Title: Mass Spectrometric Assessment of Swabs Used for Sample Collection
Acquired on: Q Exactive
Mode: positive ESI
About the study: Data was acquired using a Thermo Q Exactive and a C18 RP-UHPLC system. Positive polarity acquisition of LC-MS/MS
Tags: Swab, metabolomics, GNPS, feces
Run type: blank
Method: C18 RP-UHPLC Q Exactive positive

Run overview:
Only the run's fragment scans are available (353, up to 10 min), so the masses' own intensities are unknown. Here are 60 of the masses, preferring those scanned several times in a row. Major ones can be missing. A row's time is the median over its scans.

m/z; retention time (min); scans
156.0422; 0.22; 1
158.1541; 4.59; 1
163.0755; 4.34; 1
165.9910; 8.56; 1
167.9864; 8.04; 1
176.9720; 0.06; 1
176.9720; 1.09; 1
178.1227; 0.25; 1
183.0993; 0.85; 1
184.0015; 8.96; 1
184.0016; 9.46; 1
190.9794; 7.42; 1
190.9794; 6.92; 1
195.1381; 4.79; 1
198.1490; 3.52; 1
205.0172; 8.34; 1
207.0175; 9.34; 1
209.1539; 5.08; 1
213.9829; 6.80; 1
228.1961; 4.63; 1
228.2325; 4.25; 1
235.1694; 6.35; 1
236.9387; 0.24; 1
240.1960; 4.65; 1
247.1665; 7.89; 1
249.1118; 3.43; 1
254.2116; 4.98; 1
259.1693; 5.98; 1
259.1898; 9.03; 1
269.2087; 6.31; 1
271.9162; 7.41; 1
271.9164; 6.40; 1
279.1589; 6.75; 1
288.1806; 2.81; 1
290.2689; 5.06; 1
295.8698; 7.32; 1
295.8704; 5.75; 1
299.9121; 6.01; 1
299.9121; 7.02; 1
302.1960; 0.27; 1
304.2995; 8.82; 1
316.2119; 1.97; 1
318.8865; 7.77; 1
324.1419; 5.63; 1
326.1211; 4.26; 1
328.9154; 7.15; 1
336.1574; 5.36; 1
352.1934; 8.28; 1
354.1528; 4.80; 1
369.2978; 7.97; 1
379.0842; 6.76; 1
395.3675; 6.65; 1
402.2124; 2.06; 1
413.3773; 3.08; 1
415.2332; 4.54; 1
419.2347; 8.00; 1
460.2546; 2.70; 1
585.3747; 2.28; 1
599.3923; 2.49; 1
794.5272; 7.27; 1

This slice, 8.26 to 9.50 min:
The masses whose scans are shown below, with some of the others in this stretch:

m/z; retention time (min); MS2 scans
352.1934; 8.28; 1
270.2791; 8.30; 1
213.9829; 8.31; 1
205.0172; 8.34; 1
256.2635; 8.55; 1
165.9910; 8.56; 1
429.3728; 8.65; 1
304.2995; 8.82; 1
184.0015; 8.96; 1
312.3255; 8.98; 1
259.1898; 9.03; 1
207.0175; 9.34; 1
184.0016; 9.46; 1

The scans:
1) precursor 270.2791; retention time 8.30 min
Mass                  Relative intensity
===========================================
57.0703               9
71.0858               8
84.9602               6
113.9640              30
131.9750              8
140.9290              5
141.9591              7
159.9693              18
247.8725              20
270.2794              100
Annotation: Tentative composition C17H36NO+.

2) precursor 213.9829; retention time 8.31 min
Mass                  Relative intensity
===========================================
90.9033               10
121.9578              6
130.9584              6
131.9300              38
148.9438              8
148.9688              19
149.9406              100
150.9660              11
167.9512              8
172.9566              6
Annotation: Reads as inorganic or metal-containing ion.

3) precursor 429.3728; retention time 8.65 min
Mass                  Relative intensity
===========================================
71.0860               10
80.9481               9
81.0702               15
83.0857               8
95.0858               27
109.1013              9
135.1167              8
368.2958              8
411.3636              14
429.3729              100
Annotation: The ion is C29H49O2+.
Fragment ions: 71.0860: C5H11+; 81.0702: C6H9+; 83.0857: C6H11+; 95.0858: C7H11+; 109.1013: C8H13+; 135.1167: C10H15+; 411.3636: C29H47O+; 429.3729: C29H49O2+ (precursor)

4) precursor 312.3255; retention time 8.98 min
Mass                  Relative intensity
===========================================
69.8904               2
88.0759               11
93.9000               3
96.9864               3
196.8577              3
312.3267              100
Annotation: The ion is C20H42NO+.
Fragment ions: 88.0759: C4H10NO+; 312.3267: C20H42NO+ (precursor)
Candidates for C20H41NO [M+H]+, with the chance of each: 0.14 4-hexadecylmorpholine, CCCCCCCCCCCCCCCCN1CCOCC1; 0.86 not listed

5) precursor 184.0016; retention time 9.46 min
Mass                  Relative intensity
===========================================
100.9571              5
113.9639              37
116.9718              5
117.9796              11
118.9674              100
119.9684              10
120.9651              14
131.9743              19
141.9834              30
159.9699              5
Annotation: Reads as inorganic or metal-containing ion.

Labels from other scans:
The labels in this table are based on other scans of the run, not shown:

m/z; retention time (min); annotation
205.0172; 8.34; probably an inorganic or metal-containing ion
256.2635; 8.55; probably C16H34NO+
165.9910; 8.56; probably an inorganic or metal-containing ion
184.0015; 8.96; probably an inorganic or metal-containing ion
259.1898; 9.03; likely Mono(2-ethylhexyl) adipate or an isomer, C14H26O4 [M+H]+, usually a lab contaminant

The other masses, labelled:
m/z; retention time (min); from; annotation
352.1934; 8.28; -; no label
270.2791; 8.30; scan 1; tentatively C17H36NO+
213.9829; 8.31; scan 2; probably an inorganic or metal-containing ion
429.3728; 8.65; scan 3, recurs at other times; C29H49O2+ (perhaps background, or a peak's tail)
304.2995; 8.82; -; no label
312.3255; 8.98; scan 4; C20H42NO+
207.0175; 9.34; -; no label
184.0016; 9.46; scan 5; probably an inorganic or metal-containing ion